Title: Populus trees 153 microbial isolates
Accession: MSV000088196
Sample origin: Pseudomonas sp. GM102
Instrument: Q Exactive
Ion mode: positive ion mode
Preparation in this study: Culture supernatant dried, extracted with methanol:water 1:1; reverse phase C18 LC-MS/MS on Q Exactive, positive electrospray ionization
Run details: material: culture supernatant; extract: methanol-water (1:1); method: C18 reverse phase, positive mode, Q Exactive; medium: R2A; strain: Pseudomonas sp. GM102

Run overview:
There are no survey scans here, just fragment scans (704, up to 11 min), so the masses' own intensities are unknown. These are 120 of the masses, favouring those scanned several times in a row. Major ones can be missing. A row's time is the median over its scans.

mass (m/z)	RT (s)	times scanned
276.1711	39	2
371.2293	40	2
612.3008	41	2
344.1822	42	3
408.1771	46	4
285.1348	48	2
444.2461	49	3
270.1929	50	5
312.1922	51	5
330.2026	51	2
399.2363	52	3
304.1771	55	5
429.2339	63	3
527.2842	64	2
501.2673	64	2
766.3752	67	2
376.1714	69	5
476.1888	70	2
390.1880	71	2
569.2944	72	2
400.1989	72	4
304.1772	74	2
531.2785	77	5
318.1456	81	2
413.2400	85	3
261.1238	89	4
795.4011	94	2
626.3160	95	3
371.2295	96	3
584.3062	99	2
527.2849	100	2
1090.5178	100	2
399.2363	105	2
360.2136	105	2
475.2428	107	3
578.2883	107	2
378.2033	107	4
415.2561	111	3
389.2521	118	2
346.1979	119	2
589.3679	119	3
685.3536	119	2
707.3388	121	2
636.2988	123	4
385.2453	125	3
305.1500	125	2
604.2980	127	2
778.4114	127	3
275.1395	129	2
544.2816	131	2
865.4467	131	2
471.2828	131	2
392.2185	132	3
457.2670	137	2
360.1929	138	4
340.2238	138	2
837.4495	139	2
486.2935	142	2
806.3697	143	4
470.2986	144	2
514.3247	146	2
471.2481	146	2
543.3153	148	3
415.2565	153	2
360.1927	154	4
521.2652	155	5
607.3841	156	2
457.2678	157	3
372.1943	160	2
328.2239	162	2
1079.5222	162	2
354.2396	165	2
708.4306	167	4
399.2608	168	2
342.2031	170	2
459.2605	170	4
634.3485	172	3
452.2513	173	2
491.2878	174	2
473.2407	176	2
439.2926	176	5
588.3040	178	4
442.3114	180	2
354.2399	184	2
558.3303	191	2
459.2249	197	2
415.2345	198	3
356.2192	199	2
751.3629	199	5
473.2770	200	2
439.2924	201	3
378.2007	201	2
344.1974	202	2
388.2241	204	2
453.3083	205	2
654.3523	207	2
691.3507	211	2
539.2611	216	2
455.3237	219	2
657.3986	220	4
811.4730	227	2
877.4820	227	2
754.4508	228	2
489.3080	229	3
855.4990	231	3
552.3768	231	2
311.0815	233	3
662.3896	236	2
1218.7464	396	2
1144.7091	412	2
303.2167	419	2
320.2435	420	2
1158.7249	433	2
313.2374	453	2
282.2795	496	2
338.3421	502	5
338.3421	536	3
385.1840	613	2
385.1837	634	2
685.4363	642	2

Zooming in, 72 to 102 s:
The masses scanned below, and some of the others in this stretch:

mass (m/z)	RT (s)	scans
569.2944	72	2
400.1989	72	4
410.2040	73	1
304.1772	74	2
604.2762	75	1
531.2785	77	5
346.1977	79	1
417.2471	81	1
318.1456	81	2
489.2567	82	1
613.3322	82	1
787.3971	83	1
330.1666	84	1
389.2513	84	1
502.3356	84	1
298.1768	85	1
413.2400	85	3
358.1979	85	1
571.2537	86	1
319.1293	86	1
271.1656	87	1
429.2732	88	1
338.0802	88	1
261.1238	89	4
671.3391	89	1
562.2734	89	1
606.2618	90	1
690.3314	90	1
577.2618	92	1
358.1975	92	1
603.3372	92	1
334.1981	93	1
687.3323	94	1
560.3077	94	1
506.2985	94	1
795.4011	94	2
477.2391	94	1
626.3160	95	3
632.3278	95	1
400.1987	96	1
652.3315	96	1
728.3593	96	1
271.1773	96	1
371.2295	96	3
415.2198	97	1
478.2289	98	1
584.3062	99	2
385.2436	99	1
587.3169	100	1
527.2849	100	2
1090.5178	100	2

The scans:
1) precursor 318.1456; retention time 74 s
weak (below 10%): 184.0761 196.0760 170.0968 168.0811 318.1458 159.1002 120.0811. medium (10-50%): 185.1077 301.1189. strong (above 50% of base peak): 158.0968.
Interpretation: Ion C16H20N3O4+, likely [M+H]+ of C16H19N3O4; structure open. Likely class: Harmala alkaloids.
Fragment ions: 158.0968 = C11H12N+; 168.0811 = C12H10N+; 170.0968 = C12H12N+; 184.0761 = C12H10NO+; 185.1077 = C12H13N2+; 196.0760 = C13H10NO+; 301.1189 = C16H17N2O4+ (NH3 lost); 318.1458 = precursor
Ranked candidates for C16H19N3O4 [M+H]+: CC1NC(C(=O)NC(CO)C(=O)O)Cc2c1[nH]c1ccccc21 (in silico) 14%; not listed 86%

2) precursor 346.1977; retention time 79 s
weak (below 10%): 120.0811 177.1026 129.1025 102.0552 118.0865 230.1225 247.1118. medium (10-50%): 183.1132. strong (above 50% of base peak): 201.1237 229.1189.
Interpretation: Ion C15H28N3O6+, likely [M+H]+ of C15H27N3O6; structure open.
Fragment ions: 102.0552 = C4H8NO2+; 118.0865 = C5H12NO2+; 177.1026 = C10H13N2O+; 183.1132 = C9H15N2O2+; 201.1237 = C9H17N2O3+; 229.1189 = C10H17N2O4+
Ranked candidates for C15H27N3O6 [M+H]+: Val-Glu-Val, CC(C)C(N)C(=O)NC(CCC(=O)O)C(=O)NC(C(=O)O)C(C)C 10%; Glu-Val-Val, CC(C)C(NC(=O)C(NC(=O)C(N)CCC(=O)O)C(C)C)C(=O)O 4%; not listed 86%

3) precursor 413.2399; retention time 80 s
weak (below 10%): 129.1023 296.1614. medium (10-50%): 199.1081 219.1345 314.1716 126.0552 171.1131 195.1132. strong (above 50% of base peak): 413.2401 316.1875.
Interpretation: Ion C19H33N4O6+, likely [M+H]+ of C19H32N4O6; structure open. Likely class: Polypeptides.
Fragment ions: 126.0552 = C6H8NO2+; 171.1131 = C8H15N2O2+; 195.1132 = C10H15N2O2+; 199.1081 = C9H15N2O3+; 219.1345 = C9H19N2O4+; 296.1614 = C14H22N3O4+; 314.1716 = C14H24N3O5+ (C5H9NO lost); 316.1875 = C14H26N3O5+ (C5H7NO lost); 413.2401 = precursor
Ranked candidates for C19H32N4O6 [M+H]+: CC(C)C(NC(=O)C(NC(=O)C1CCCN1C(=O)C1CCCN1)C(C)O)C(=O)O (in silico) 20%; not listed 80%

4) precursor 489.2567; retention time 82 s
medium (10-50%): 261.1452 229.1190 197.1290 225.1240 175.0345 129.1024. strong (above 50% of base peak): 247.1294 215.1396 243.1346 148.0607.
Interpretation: Ion C21H37N4O9+, likely [M+H]+ of C21H36N4O9; structure open. Likely class: Polypeptides.
Fragment ions: 148.0607 = C5H10NO4+; 175.0345 = C5H7N2O5+; 197.1290 = C10H17N2O2+; 215.1396 = C10H19N2O3+; 225.1240 = C11H17N2O3+; 229.1190 = C10H17N2O4+; 243.1346 = C11H19N2O4+; 247.1294 = C10H19N2O5+; 261.1452 = C11H21N2O5+

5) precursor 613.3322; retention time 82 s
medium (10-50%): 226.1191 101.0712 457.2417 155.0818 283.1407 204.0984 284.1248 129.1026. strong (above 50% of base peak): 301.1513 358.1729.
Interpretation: Ion C26H45N8O9+, likely [M+H]+ of C26H44N8O9; structure open.
Fragment ions: 101.0712 = C4H9N2O+; 155.0818 = C7H11N2O2+; 204.0984 = C7H14N3O4+; 226.1191 = C10H16N3O3+; 358.1729 = C14H24N5O6+; 457.2417 = C19H33N6O7+

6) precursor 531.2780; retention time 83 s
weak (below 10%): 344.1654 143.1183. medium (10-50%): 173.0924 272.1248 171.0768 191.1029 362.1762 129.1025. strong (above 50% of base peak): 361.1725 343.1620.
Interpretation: Ion C22H39N6O9+, likely [M+H]+ of C22H38N6O9; structure open.
Fragment ions: 143.1183 = C7H15N2O+; 171.0768 = C7H11N2O3+; 173.0924 = C7H13N2O3+; 191.1029 = C7H15N2O4+; 272.1248 = C11H18N3O5+; 343.1620 = C14H23N4O6+; 361.1725 = C14H25N4O7+

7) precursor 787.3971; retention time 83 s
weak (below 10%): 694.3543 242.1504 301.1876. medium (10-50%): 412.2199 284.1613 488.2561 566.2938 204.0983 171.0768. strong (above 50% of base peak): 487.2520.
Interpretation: Low-mass fragments fit 171.0768 C7H11N2O3+.

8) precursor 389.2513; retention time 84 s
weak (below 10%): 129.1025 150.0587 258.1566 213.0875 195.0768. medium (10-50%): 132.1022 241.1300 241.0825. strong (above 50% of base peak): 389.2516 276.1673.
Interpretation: Ion C16H33N6O5+, likely [M+H]+ of C16H32N6O5; structure open. Likely class: Polypeptides.
Fragment ions: 132.1022 = C6H14NO2+; 195.0768 = C9H11N2O3+; 213.0875 = C9H13N2O4+; 241.1300 = C10H17N4O3+; 258.1566 = C10H20N5O3+; 276.1673 = C10H22N5O4+; 389.2516 = precursor

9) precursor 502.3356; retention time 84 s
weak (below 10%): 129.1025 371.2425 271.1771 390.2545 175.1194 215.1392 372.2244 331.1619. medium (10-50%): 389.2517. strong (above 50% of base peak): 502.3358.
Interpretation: Ion C22H44N7O6+, likely [M+H]+ of C22H43N7O6; structure open.
Fragment ions: 175.1194 = C6H15N4O2+; 215.1392 = C10H19N2O3+; 271.1771 = C12H23N4O3+; 331.1619 = C13H23N4O6+; 372.2244 = C16H30N5O5+; 389.2517 = C16H33N6O5+; 502.3358 = precursor

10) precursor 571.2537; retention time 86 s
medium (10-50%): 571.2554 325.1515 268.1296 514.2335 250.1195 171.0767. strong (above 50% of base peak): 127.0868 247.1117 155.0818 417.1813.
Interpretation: Ion C24H39N6O8S+, likely [M+H]+ of C24H38N6O8S; structure open. Likely class: Polypeptides.
Fragment ions: 127.0868 = C6H11N2O+; 155.0818 = C7H11N2O2+; 171.0767 = C7H11N2O3+; 250.1195 = C12H16N3O3+; 268.1296 = C12H18N3O4+; 325.1515 = C14H21N4O5+; 417.1813 = C17H29N4O6S+; 514.2335 = C22H36N5O7S+ (C2H3NO lost); 571.2554 = precursor
Ranked candidates for C24H38N6O8S [M+H]+: CSCCC(NC(=O)C1CCCN1C(=O)CNC(=O)C1CC(O)CN1C(=O)C1CCCN1C(=O)CN)C(=O)O (in silico) 12%; not listed 88%

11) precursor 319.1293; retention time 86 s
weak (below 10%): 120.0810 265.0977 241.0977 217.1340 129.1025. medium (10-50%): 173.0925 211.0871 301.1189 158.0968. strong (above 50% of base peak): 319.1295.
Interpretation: Tentative composition C16H19N2O5+.
Fragment ions: 158.0968 = C11H12N+; 173.0925 = C7H13N2O3+; 211.0871 = C13H11N2O+; 217.1340 = C13H17N2O+; 241.0977 = C14H13N2O2+ (C2H6O3 lost); 265.0977 = C16H13N2O2+ (3 H2O lost); 301.1189 = C16H17N2O4+ (H2O lost); 319.1295 = precursor

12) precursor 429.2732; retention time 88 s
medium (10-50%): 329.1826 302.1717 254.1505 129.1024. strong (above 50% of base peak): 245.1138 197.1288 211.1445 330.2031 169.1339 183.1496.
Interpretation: Composition C20H37N4O6+; not identified further. Likely class: Polypeptides.
Fragment ions: 169.1339 = C9H17N2O+; 183.1496 = C10H19N2O+; 197.1288 = C10H17N2O2+; 211.1445 = C11H19N2O2+; 245.1138 = C10H17N2O5+; 254.1505 = C12H20N3O3+; 302.1717 = C13H24N3O5+; 329.1826 = C14H25N4O5+; 330.2031 = C15H28N3O5+ (C5H9NO lost)

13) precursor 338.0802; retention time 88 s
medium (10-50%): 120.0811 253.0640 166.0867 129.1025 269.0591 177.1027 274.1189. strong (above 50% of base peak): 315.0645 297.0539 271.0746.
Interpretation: Low-mass fragments fit 166.0867 C9H12NO2+.

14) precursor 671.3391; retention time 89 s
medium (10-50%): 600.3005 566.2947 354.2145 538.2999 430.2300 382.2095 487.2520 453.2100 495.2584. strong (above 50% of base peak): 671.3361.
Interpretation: Formula only (level 4): C32H41F3N10O3, [M+H]+.

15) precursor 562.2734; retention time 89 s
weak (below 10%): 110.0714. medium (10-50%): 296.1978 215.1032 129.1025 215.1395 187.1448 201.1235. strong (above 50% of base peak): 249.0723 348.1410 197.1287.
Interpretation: Ion C23H40N5O11+, likely [M+H]+ of C23H39N5O11; structure open.
Fragment ions: 110.0714 = C5H8N3+; 187.1448 = C9H19N2O2+; 197.1287 = C10H17N2O2+; 201.1235 = C9H17N2O3+; 215.1032 = C9H15N2O4+; 215.1395 = C10H19N2O3+; 249.0723 = C8H13N2O7+; 296.1978 = C15H26N3O3+; 348.1410 = C13H22N3O8+

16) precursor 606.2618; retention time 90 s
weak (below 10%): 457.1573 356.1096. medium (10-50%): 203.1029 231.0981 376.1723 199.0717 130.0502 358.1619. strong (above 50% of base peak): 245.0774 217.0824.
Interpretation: Ion C24H40N5O13+, likely [M+H]+ of C24H39N5O13; structure open.
Fragment ions: 130.0502 = C5H8NO3+; 199.0717 = C8H11N2O4+; 203.1029 = C8H15N2O4+; 217.0824 = C8H13N2O5+; 231.0981 = C9H15N2O5+; 245.0774 = C9H13N2O6+; 356.1096 = C14H18N3O8+; 358.1619 = C15H24N3O7+; 376.1723 = C15H26N3O8+; 457.1573 = C18H25N4O10+

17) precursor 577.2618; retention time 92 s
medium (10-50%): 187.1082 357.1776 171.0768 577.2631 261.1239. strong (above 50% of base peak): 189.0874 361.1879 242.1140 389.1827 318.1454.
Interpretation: Ion C26H37N6O9+, likely [M+H]+ of C26H36N6O9; structure open.
Fragment ions: 171.0768 = C7H11N2O3+; 187.1082 = C8H15N2O3+; 189.0874 = C7H13N2O4+; 242.1140 = C10H16N3O4+; 261.1239 = C14H17N2O3+; 318.1454 = C16H20N3O4+; 357.1776 = C15H25N4O6+; 361.1879 = C18H25N4O4+; 389.1827 = C19H25N4O5+; 577.2631 = precursor

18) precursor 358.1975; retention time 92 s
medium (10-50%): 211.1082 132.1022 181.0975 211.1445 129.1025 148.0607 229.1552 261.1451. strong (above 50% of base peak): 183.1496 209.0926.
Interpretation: Ion C16H28N3O6+, likely [M+H]+ of C16H27N3O6; structure open.
Fragment ions: 132.1022 = C6H14NO2+; 148.0607 = C5H10NO4+; 181.0975 = C9H13N2O2+; 183.1496 = C10H19N2O+; 209.0926 = C10H13N2O3+; 211.1082 = C10H15N2O3+; 211.1445 = C11H19N2O2+; 229.1552 = C11H21N2O3+; 261.1451 = C11H21N2O5+ (C5H7NO lost)

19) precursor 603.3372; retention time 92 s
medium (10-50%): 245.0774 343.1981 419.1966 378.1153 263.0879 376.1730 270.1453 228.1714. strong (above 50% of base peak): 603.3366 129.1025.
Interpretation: Ion C26H47N6O10+, likely [M+H]+ of C26H46N6O10; structure open.
Fragment ions: 228.1714 = C11H22N3O2+; 270.1453 = C12H20N3O4+; 343.1981 = C15H27N4O5+; 378.1153 = C13H20N3O10+; 603.3366 = precursor

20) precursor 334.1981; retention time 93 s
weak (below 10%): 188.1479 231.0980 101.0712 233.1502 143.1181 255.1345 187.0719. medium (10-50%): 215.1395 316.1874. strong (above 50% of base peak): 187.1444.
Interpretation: Ion C14H28N3O6+, likely [M+H]+ of C14H27N3O6; structure open. Likely class: Polypeptides.
Fragment ions: 101.0712 = C4H9N2O+; 187.1444 = C9H19N2O2+; 215.1395 = C10H19N2O3+; 231.0980 = C9H15N2O5+; 316.1874 = C14H26N3O5+ (H2O lost)
Ranked candidates for C14H27N3O6 [M+H]+: Thr-Leu-Thr, CC(C)CC(NC(=O)C(N)C(C)O)C(=O)NC(C(=O)O)C(C)O 19%; Thr-Ile-Thr, CCC(C)C(NC(=O)C(N)C(C)O)C(=O)NC(C(=O)O)C(C)O 11%; not listed 70%

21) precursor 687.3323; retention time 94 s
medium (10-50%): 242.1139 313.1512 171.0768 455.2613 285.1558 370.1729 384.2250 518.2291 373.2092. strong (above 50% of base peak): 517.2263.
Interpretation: Ion C28H47N8O12+, likely [M+H]+ of C28H46N8O12; structure open.
Fragment ions: 171.0768 = C7H11N2O3+; 242.1139 = C10H16N3O4+; 370.1729 = C15H24N5O6+; 384.2250 = C17H30N5O5+; 517.2263 = C20H33N6O10+

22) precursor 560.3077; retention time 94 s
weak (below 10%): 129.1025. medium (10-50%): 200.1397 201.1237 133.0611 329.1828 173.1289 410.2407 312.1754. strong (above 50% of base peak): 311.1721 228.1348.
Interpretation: Tentative formulas, best first: C28H42N5O7+, score 0.40. Low-mass fragments fit 173.1289 C8H17N2O2+.

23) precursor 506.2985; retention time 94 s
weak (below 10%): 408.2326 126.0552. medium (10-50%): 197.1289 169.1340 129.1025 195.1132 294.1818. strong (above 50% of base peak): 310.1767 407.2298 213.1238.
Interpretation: Ion C25H40N5O6+, likely [M+H]+ of C25H39N5O6; structure open. Likely class: Polypeptides.
Fragment ions: 126.0552 = C6H8NO2+; 169.1340 = C9H17N2O+; 195.1132 = C10H15N2O2+; 197.1289 = C10H17N2O2+; 213.1238 = C10H17N2O3+; 294.1818 = C15H24N3O3+; 310.1767 = C15H24N3O4+; 407.2298 = C20H31N4O5+ (C5H9NO lost)
Ranked candidates for C25H39N5O6 [M+H]+: CC(C)C(N)C(=O)N1CCCC1C(=O)N1CCCC1C(=O)N1CCCC1C(=O)N1CCCC1C(=O)O (in silico) 20%; not listed 80%

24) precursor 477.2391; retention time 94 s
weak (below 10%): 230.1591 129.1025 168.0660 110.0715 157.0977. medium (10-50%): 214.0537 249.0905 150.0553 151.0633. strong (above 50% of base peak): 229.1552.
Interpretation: Ion C20H37N4O7S+, likely [M+H]+ of C20H36N4O7S; structure open.
Fragment ions: 110.0715 = C5H8N3+; 150.0553 = C8H8NO2+; 151.0633 = C8H9NO2+•; 157.0977 = C7H13N2O2+; 168.0660 = C8H10NO3+; 214.0537 = C9H12NO3S+; 229.1552 = C11H21N2O3+
Ranked candidates for C20H36N4O7S [M+H]+: CCC(C)C(NC(=O)C1CCCN1C(=O)C(CCS(C)=O)NC(=O)C(N)C(C)O)C(=O)O (in silico) 8%; CC(C)CC(NC(=O)C1CCCN1C(=O)C(CCS(C)=O)NC(=O)C(N)C(C)O)C(=O)O (in silico) 3%; not listed 89%

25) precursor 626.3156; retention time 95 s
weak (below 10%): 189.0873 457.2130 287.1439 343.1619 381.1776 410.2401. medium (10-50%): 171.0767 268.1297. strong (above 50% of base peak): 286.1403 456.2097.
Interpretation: Tentative composition C27H44N7O10+.
Fragment ions: 171.0767 = C7H11N2O3+; 189.0873 = C7H13N2O4+; 268.1297 = C12H18N3O4+; 343.1619 = C14H23N4O6+; 456.2097 = C19H30N5O8+

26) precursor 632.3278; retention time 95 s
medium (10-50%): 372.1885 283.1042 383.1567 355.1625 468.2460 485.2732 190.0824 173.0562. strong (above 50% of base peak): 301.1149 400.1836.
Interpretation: Ion C26H46N7O11+, likely [M+H]+ of C26H45N7O11; structure open.
Fragment ions: 190.0824 = C6H12N3O4+; 283.1042 = C11H15N4O5+; 301.1149 = C11H17N4O6+; 355.1625 = C15H23N4O6+; 372.1885 = C15H26N5O6+; 383.1567 = C16H23N4O7+; 400.1836 = C16H26N5O7+

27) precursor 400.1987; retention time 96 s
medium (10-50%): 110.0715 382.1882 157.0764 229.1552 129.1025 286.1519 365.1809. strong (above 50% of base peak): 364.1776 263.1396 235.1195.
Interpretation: Tentatively NC(Cc1cnc[nH]1)C(=O)N1CCCC1C(=O)NC(Cc1ccccc1)C(=O)O or a related isomer (C20H25N5O4, [M+H]+).
Fragment ions: 110.0715 = C5H8N3+; 157.0764 = C10H9N2+; 229.1552 = C11H21N2O3+; 235.1195 = C11H15N4O2+; 263.1396 = C14H19N2O3+; 286.1519 = C11H20N5O4+; 364.1776 = C20H22N5O2+ (2 H2O lost); 382.1882 = C20H24N5O3+ (H2O lost)

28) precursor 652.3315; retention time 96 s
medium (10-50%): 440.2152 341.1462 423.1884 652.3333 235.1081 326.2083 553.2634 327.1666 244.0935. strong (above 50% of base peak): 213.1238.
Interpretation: Ion C29H46N7O10+, likely [M+H]+ of C29H45N7O10; structure open.
Fragment ions: 213.1238 = C10H17N2O3+; 235.1081 = C12H15N2O3+; 341.1462 = C14H21N4O6+; 423.1884 = C19H27N4O7+; 440.2152 = C19H30N5O7+; 652.3333 = precursor

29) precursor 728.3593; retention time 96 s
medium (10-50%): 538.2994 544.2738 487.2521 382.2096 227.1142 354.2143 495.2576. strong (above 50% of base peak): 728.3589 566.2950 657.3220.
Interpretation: Tentative composition C30H50N9O12+. This ion alone may not settle the call.
Fragment ions: 227.1142 = C9H15N4O3+; 657.3220 = C27H45N8O11+ (C3H5NO lost); 728.3589 = precursor

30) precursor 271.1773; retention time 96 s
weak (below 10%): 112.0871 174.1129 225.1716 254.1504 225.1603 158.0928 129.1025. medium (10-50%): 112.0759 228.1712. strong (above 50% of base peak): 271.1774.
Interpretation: Tentative composition C12H23N4O3+.
Fragment ions: 112.0759 = C6H10NO+; 112.0871 = C5H10N3+; 158.0928 = C6H12N3O2+; 174.1129 = C8H16NO3+ (C4H7N3 lost); 225.1716 = C11H21N4O+ (CH2O2 lost); 228.1712 = C11H22N3O2+ (HNCO lost); 254.1504 = C12H20N3O3+ (NH3 lost); 271.1774 = precursor

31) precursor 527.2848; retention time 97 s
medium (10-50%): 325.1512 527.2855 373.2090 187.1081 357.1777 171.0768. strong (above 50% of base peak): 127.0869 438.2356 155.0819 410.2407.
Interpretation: Ion C23H39N6O8+, likely [M+H]+ of C23H38N6O8; structure open.
Fragment ions: 127.0869 = C6H11N2O+; 155.0819 = C7H11N2O2+; 171.0768 = C7H11N2O3+; 187.1081 = C8H15N2O3+; 325.1512 = C14H21N4O5+; 357.1777 = C15H25N4O6+; 373.2090 = C16H29N4O6+; 410.2407 = C19H32N5O5+; 438.2356 = C20H32N5O6+ (C3H7NO2 lost); 527.2855 = precursor

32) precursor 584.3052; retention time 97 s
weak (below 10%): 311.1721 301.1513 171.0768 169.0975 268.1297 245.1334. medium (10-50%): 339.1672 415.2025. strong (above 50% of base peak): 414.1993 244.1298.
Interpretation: Tentative composition C25H42N7O9+.
Fragment ions: 169.0975 = C8H13N2O2+; 171.0768 = C7H11N2O3+; 301.1513 = C12H21N4O5+; 311.1721 = C14H23N4O4+; 339.1672 = C15H23N4O5+; 414.1993 = C17H28N5O7+

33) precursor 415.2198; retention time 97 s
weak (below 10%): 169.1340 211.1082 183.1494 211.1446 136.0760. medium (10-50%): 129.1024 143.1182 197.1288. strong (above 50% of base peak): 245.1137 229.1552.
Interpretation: Ion C18H31N4O7+, likely [M+H]+ of C18H30N4O7; structure open.
Fragment ions: 136.0760 = C8H10NO+; 143.1182 = C7H15N2O+; 169.1340 = C9H17N2O+; 183.1494 = C10H19N2O+; 197.1288 = C10H17N2O2+; 211.1082 = C10H15N2O3+; 211.1446 = C11H19N2O2+; 229.1552 = C11H21N2O3+; 245.1137 = C10H17N2O5+

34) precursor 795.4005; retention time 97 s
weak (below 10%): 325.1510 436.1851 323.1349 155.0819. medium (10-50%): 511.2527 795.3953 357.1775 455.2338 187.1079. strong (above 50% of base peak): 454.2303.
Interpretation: Low-mass fragments fit 155.0819 C7H11N2O2+.

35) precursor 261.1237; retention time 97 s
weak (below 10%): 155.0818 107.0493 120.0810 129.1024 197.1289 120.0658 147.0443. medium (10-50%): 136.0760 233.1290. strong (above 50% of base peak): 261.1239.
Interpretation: Composition C14H17N2O3+; not identified further. Likely class: Carboxylic acids and derivatives.
Fragment ions: 107.0493 = C7H7O+; 136.0760 = C8H10NO+; 147.0443 = C9H7O2+; 155.0818 = C7H11N2O2+; 233.1290 = C13H17N2O2+ (CO lost); 261.1239 = precursor

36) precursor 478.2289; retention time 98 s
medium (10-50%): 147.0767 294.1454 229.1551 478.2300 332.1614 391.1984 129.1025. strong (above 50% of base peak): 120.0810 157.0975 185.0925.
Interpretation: Ion C22H32N5O7+, likely [M+H]+ of C22H31N5O7; structure open. Likely class: Polypeptides.
Fragment ions: 147.0767 = C5H11N2O3+; 157.0975 = C7H13N2O2+; 185.0925 = C8H13N2O3+; 229.1551 = C11H21N2O3+; 294.1454 = C14H20N3O4+; 332.1614 = C17H22N3O4+; 391.1984 = C19H27N4O5+ (C3H5NO2 lost); 478.2300 = precursor
Ranked candidates for C22H31N5O7 [M+H]+: NC(=O)CCC(NC(=O)C(Cc1ccccc1)NC(=O)C1CCCN1C(=O)C(N)CO)C(=O)O (in silico) 13%; not listed 87%

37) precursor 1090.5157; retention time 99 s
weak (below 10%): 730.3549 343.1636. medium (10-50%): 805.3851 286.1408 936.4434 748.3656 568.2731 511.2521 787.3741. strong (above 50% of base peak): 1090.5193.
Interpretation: No confident match or formula.

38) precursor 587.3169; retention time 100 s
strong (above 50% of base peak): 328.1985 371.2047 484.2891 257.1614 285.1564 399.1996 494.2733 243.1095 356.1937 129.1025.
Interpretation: Not annotated.

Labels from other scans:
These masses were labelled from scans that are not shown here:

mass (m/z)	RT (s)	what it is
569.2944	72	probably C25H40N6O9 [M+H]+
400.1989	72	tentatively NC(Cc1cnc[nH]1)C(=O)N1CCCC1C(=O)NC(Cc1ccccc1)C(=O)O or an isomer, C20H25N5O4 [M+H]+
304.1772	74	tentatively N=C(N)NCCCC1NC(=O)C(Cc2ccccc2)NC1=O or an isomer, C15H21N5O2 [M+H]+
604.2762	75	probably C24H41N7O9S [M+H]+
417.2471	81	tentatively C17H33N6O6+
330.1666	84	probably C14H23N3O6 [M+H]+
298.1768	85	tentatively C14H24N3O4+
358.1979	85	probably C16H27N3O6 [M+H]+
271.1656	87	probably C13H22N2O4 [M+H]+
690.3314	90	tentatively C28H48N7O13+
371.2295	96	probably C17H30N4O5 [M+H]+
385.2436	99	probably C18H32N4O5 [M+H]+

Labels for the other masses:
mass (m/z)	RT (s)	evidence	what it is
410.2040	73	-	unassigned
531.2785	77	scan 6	probably C22H38N6O9 [M+H]+
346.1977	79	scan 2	probably C15H27N3O6 [M+H]+
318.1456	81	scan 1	probably C16H19N3O4 [M+H]+
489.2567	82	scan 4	probably C21H36N4O9 [M+H]+
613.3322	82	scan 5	probably C26H44N8O9 [M+H]+
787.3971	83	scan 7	unassigned
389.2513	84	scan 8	probably C16H32N6O5 [M+H]+
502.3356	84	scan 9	probably C22H43N7O6 [M+H]+
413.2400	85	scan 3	probably C19H32N4O6 [M+H]+
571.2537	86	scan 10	probably C24H38N6O8S [M+H]+
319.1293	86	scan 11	tentatively C16H19N2O5+
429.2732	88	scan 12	C20H37N4O6+
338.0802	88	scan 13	unassigned
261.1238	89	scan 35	C14H17N2O3+
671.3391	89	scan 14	probably C32H41F3N10O3 [M+H]+
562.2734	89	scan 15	probably C23H39N5O11 [M+H]+
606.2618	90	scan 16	probably C24H39N5O13 [M+H]+
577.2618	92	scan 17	probably C26H36N6O9 [M+H]+
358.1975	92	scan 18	probably C16H27N3O6 [M+H]+
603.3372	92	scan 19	probably C26H46N6O10 [M+H]+
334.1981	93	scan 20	probably C14H27N3O6 [M+H]+
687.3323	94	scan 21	probably C28H46N8O12 [M+H]+
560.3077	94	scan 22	unassigned
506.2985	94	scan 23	probably C25H39N5O6 [M+H]+
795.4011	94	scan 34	unassigned
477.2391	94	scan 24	probably C20H36N4O7S [M+H]+
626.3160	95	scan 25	tentatively C27H44N7O10+
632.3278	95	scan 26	probably C26H45N7O11 [M+H]+
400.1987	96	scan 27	tentatively NC(Cc1cnc[nH]1)C(=O)N1CCCC1C(=O)NC(Cc1ccccc1)C(=O)O or an isomer, C20H25N5O4 [M+H]+
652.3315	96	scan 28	probably C29H45N7O10 [M+H]+
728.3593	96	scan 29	tentatively C30H50N9O12+
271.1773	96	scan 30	tentatively C12H23N4O3+
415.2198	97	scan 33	probably C18H30N4O7 [M+H]+
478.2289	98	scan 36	probably C22H31N5O7 [M+H]+
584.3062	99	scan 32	tentatively C25H42N7O9+
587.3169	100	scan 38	unassigned
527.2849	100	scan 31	probably C23H38N6O8 [M+H]+
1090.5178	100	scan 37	unassigned